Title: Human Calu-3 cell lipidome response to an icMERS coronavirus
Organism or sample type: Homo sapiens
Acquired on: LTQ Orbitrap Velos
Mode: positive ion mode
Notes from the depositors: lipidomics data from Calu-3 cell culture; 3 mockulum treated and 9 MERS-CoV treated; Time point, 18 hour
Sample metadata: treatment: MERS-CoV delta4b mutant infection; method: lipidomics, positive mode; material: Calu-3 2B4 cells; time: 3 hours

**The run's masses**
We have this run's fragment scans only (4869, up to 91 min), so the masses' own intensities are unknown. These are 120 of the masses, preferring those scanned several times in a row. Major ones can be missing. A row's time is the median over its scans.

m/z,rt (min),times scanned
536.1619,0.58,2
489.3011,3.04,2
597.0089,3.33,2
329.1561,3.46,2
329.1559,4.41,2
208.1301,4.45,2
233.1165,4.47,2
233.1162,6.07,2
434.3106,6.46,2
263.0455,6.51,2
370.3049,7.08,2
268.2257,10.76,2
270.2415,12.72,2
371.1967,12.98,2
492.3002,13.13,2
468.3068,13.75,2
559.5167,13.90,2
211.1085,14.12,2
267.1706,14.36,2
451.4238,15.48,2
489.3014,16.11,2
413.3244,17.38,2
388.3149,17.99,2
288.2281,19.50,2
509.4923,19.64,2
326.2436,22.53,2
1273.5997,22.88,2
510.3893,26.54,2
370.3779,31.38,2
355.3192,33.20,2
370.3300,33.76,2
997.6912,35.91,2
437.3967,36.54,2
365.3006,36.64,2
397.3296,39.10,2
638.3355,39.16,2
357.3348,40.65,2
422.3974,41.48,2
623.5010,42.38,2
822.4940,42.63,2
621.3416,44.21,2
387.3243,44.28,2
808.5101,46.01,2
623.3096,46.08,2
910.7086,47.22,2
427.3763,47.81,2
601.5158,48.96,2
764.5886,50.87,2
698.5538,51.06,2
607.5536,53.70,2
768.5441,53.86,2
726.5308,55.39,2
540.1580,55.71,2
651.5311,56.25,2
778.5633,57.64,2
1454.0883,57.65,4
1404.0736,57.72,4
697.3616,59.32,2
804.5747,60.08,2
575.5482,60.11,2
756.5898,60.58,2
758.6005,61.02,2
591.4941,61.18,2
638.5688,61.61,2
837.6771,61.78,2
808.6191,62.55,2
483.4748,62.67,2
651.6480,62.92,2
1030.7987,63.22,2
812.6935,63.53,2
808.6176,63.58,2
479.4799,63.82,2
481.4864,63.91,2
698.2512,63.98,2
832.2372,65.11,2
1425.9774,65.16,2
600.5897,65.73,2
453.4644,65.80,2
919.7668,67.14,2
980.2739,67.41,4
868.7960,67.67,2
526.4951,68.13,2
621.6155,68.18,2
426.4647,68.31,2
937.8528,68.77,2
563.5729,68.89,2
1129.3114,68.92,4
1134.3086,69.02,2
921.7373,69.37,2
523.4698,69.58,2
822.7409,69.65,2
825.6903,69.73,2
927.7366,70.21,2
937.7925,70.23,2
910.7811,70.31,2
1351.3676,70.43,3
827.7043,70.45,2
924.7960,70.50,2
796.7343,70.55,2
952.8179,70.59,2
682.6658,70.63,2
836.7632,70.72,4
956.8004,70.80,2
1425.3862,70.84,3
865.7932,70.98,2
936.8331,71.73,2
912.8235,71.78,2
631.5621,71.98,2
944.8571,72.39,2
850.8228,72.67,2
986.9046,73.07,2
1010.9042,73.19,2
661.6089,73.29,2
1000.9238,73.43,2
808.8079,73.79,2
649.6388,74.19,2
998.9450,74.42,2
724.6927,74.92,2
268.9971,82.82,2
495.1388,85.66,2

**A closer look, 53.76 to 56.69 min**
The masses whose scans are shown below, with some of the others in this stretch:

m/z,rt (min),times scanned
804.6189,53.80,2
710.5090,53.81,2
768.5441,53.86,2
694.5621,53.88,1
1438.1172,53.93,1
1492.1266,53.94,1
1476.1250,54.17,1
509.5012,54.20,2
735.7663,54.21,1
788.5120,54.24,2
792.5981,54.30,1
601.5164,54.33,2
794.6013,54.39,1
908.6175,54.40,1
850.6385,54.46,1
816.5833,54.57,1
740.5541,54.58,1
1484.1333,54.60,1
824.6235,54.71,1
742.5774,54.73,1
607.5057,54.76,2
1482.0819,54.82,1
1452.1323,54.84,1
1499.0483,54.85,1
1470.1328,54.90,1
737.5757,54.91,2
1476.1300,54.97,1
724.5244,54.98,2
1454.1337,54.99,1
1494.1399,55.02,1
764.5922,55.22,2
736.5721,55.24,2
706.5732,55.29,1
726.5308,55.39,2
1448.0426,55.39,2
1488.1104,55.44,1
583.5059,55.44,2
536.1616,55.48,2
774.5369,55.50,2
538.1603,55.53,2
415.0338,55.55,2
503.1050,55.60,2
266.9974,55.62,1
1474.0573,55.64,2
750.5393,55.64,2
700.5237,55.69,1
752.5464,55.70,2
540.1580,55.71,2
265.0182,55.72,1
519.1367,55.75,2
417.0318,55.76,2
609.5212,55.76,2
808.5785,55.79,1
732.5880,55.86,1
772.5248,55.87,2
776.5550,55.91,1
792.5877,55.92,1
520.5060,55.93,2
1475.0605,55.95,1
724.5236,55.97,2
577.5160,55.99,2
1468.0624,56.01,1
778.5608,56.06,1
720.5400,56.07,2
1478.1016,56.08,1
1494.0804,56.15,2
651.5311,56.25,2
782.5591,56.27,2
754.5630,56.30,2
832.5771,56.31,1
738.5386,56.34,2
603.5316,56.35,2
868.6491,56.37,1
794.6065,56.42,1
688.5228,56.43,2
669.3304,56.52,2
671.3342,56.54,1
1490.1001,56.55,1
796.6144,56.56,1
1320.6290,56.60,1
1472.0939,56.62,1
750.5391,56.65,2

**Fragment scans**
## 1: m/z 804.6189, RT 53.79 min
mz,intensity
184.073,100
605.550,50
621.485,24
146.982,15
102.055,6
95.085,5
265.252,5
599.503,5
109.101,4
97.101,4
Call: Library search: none. No formula scored well. By mass alone: 102.055 C4H8NO2+, 95.085 C7H11+.

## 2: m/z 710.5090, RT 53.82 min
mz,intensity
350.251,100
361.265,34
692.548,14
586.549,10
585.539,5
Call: Tentative composition C40H73NO7P+. A better scan would help confirm this.

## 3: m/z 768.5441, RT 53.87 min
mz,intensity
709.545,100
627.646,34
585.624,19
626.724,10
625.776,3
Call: Tentative composition C41H80NNaO8P+. A better scan would help confirm this.

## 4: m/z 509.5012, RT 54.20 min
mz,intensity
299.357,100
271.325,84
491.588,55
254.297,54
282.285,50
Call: The ion is C32H65N2O2+. A better scan would help confirm this. Much of the strong signal is not assigned to this ion.

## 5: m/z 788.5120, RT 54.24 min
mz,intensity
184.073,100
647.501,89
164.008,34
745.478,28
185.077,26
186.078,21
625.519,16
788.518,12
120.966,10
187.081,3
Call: Tentative composition C43H76NNaO8P+. Likely class: Glycerophospholipids.
Annotated peaks: 164.008: C2H8NNaO4P+; 745.478: C41H71NaO8P+ loss of C2H5N; 788.518: C43H76NNaO8P+ (precursor)

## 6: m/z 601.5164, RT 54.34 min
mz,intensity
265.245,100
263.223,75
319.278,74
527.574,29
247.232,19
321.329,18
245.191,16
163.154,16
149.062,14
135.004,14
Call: Tentative composition C39H69O4+. A better scan would help confirm this.

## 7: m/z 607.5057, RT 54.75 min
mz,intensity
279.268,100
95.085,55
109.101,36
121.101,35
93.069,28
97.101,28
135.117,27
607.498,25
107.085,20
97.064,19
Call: Tentative composition C41H67O3+.
Annotated peaks: 93.069: C7H9+; 95.085: C7H11+; 97.064: C6H9O+; 97.101: C7H13+; 107.085: C8H11+; 109.101: C8H13+; 121.101: C9H13+; 135.117: C10H15+; 279.268: C19H35O+

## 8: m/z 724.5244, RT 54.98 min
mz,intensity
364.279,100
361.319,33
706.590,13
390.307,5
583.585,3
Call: Tentative composition C41H75NO7P+. A better scan would help confirm this.

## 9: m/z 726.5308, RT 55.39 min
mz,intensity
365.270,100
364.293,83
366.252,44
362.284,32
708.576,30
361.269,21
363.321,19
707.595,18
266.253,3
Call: Tentative composition C41H75NO7P+. What was isolated is the M+2 isotope of that ion.

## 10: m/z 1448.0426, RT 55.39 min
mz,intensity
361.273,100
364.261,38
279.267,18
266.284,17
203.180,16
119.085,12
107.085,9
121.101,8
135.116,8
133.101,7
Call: Probably PE O-36:5, C41H74NO7P, as [2M+H]+. This ion alone may not settle the call.
Annotated peaks: 107.085: C8H11+; 119.085: C9H11+; 121.101: C9H13+; 133.101: C10H13+; 135.116: C10H15+; 203.180: C15H23+; 266.284: C18H36N+; 279.267: C19H35O+; 361.273: C23H37O3+; 364.261: C18H39NO4P+

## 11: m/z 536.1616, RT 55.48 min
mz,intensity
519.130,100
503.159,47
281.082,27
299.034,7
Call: Likely siloxane background ion. A better scan would help confirm this.

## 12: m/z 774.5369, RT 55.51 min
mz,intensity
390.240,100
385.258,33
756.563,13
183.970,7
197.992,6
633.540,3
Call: Tentative composition C45H77NO7P+. Likely class: Glycerophospholipids. A better scan would help confirm this.
Annotated peaks: 390.240: C19H37NO5P+

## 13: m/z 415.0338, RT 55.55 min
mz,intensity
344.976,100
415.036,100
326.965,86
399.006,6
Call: Likely inorganic or metal-containing ion.

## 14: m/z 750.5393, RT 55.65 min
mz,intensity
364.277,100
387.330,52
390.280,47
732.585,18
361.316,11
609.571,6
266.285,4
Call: Tentative composition C43H77NO7P+.
Annotated peaks: 266.285: C18H36N+; 390.280: C27H36NO+

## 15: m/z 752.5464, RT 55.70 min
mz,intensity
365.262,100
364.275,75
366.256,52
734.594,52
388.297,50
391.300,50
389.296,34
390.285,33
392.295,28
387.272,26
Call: Tentative composition C43H77NO7P+. What was isolated is the M+2 isotope of that ion.

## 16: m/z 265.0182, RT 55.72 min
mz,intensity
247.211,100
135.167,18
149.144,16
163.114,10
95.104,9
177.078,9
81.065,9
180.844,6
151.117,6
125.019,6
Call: Likely inorganic or metal-containing ion. A better scan would help confirm this.

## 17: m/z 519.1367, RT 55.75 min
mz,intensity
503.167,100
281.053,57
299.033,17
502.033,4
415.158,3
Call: Likely siloxane background ion. A better scan would help confirm this.

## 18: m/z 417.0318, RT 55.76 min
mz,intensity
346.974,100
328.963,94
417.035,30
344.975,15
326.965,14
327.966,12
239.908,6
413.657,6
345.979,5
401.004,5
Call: Likely inorganic or metal-containing ion.

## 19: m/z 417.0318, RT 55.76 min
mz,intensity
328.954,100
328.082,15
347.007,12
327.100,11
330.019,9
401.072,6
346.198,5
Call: Likely inorganic or metal-containing ion. A better scan would help confirm this.

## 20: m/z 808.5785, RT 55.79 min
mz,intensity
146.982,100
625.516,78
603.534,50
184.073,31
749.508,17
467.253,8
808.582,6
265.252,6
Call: A weak lead: PC 36:2, C44H84NO8P, [M+Na]+. A better scan would help confirm this.
Annotated peaks: 146.982: C2H5NaO4P+; 265.252: C18H33O+; 467.253: C23H41NaO6P+; 749.508: C41H75NaO8P+ loss of C3H9N; 808.582: C44H84NNaO8P+ (precursor)

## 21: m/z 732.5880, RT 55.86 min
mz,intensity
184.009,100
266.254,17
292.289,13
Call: Tentative composition C41H83NO7P+. A better scan would help confirm this.

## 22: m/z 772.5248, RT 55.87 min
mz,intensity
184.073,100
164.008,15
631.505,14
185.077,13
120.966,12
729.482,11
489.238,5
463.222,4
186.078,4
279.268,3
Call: Tentative composition C43H76NNaO7P+. A better scan would help confirm this.
Annotated peaks: 164.008: C2H8NNaO4P+; 489.238: C25H39NaO6P+; 631.505: C41H68NaO3+ loss of C2H8NO4P; 729.482: C41H71NaO7P+ loss of C2H5N

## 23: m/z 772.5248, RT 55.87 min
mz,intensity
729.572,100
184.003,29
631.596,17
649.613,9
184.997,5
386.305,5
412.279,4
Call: Tentative composition C43H76NNaO7P+. A better scan would help confirm this. Much of the strong signal is not assigned to this ion.

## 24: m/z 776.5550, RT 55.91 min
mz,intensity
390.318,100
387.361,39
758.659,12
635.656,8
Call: Tentative composition C45H79NO7P+. A better scan would help confirm this.

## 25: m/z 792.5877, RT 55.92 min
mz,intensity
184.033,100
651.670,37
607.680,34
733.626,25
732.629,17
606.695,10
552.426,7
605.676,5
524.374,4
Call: Tentative composition C46H83NO7P+. A better scan would help confirm this. Much of the strong signal is not assigned to this ion.

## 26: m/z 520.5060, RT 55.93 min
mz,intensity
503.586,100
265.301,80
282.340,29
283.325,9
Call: The ion is C34H66NO2+. A better scan would help confirm this. Much of the strong signal is not assigned to this ion.

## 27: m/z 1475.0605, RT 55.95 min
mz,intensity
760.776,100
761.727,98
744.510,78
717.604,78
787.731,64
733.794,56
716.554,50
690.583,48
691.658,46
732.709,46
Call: Tentative composition C81H154NO17P2+. Much of the strong signal is not assigned to this ion.

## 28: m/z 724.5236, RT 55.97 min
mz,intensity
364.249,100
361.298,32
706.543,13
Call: The ion is C41H75NO7P+. Likely class: Glycerophospholipids. A better scan would help confirm this.
Annotated peaks: 361.298: C23H39NO2+•; 364.249: C21H34NO4+

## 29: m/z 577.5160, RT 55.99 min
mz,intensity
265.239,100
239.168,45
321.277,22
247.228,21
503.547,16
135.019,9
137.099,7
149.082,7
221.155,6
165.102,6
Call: The ion is C37H69O4+. A better scan would help confirm this.

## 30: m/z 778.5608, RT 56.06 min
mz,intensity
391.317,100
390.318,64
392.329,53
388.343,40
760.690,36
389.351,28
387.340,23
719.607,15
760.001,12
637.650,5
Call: Tentative composition C45H79NO7P+. What was isolated is the M+2 isotope of that ion.

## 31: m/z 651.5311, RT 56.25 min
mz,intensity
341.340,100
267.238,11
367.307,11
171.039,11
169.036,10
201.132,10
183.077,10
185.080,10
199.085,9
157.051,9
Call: Likely formula C43H72O5 ([M+H-H2O]+, ion C43H71O4+). Likely class: Glycerolipids. A better scan would help confirm this.
Annotated peaks: 341.340: C22H45O2+

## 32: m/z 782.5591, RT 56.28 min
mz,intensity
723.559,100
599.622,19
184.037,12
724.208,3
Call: The ion is C42H82NNaO8P+. A better scan would help confirm this.

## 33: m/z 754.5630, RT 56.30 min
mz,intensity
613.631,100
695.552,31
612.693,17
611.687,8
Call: Tentative composition C43H79NO7P+. What was isolated is the M+2 isotope of that ion.

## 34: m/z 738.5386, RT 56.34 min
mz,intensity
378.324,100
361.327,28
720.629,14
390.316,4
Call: The ion is C42H77NO7P+. Likely class: Glycerophospholipids. A better scan would help confirm this.

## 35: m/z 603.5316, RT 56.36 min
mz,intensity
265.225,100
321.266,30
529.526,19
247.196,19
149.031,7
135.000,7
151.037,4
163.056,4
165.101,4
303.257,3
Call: The ion is C39H71O4+. A better scan would help confirm this. Much of the strong signal is not assigned to this ion.

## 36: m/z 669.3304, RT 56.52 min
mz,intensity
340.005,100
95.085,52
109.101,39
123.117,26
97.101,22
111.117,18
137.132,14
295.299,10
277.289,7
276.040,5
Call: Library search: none. No formula scored well. By mass alone: 137.132 C10H17+, 123.117 C9H15+, 111.117 C8H15+, 109.101 C8H13+, 97.101 C7H13+, 95.085 C7H11+.

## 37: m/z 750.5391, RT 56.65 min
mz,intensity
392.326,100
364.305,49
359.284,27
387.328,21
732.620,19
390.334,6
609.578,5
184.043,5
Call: Tentative composition C43H77NO7P+. A better scan would help confirm this.

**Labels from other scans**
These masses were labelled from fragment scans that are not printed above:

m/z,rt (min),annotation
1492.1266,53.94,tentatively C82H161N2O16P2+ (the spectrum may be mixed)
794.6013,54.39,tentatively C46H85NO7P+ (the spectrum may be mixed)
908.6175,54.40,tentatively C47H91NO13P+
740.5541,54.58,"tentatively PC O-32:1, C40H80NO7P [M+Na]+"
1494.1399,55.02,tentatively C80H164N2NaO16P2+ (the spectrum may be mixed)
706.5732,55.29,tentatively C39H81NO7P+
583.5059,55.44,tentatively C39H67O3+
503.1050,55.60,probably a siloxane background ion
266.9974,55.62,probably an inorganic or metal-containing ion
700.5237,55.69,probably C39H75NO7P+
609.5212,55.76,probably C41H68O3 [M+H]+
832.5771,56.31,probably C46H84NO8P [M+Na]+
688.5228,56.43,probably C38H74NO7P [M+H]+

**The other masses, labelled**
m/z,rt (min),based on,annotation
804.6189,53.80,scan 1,unknown
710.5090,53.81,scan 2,tentatively C40H73NO7P+
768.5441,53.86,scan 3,tentatively C41H80NNaO8P+
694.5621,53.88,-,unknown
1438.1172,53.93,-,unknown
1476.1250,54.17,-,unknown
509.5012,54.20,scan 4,probably C32H65N2O2+ (the spectrum may be mixed)
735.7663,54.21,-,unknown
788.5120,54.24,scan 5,tentatively C43H76NNaO8P+
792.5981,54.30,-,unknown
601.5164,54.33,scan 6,tentatively C39H69O4+
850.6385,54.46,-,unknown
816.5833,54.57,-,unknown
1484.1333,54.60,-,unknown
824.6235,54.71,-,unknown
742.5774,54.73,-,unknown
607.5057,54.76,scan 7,tentatively C41H67O3+
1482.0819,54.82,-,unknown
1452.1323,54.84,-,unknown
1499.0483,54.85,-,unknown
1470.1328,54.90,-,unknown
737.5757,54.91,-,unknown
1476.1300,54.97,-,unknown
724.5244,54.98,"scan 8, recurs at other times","tentatively C41H75NO7P+ (perhaps background, or a peak's tail)"
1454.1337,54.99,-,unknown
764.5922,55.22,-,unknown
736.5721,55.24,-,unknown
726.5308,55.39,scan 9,perhaps an isotope peak of C41H75NO7P+
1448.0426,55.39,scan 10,"likely PE O-36:5, C41H74NO7P [2M+H]+"
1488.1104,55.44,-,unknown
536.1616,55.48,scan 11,probably a siloxane background ion
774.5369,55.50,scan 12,tentatively C45H77NO7P+
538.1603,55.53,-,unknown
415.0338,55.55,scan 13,probably an inorganic or metal-containing ion
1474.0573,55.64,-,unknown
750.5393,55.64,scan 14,tentatively C43H77NO7P+
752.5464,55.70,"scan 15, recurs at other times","perhaps an isotope peak of C43H77NO7P+ (perhaps background, or a peak's tail)"
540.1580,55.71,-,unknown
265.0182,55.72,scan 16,probably an inorganic or metal-containing ion
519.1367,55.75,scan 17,probably a siloxane background ion
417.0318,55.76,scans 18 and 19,probably an inorganic or metal-containing ion
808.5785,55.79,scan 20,"tentatively PC 36:2, C44H84NO8P [M+Na]+"
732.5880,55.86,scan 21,tentatively C41H83NO7P+
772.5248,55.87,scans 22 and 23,tentatively C43H76NNaO7P+
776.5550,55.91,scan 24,tentatively C45H79NO7P+
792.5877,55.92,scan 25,tentatively C46H83NO7P+ (the spectrum may be mixed)
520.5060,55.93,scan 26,probably C34H66NO2+ (the spectrum may be mixed)
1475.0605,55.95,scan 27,tentatively C81H154NO17P2+ (the spectrum may be mixed)
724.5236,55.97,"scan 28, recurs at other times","probably C41H75NO7P+ (perhaps background, or a peak's tail)"
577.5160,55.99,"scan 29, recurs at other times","probably C37H69O4+ (perhaps background, or a peak's tail)"
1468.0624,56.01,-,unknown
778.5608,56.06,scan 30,perhaps an isotope peak of C45H79NO7P+
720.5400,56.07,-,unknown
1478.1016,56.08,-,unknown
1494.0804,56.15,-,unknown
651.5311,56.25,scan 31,probably C43H72O5 [M+H-H2O]+
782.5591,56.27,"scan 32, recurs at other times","probably C42H82NNaO8P+ (perhaps background, or a peak's tail)"
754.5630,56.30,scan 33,perhaps an isotope peak of C43H79NO7P+
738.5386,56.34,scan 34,probably C42H77NO7P+
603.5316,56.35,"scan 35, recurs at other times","probably C39H71O4+ (the spectrum may be mixed) (perhaps background, or a peak's tail)"
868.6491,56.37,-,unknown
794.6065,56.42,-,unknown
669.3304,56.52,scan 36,unknown
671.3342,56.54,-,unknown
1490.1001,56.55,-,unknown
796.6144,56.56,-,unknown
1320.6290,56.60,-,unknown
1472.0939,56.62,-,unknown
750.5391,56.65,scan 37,tentatively C43H77NO7P+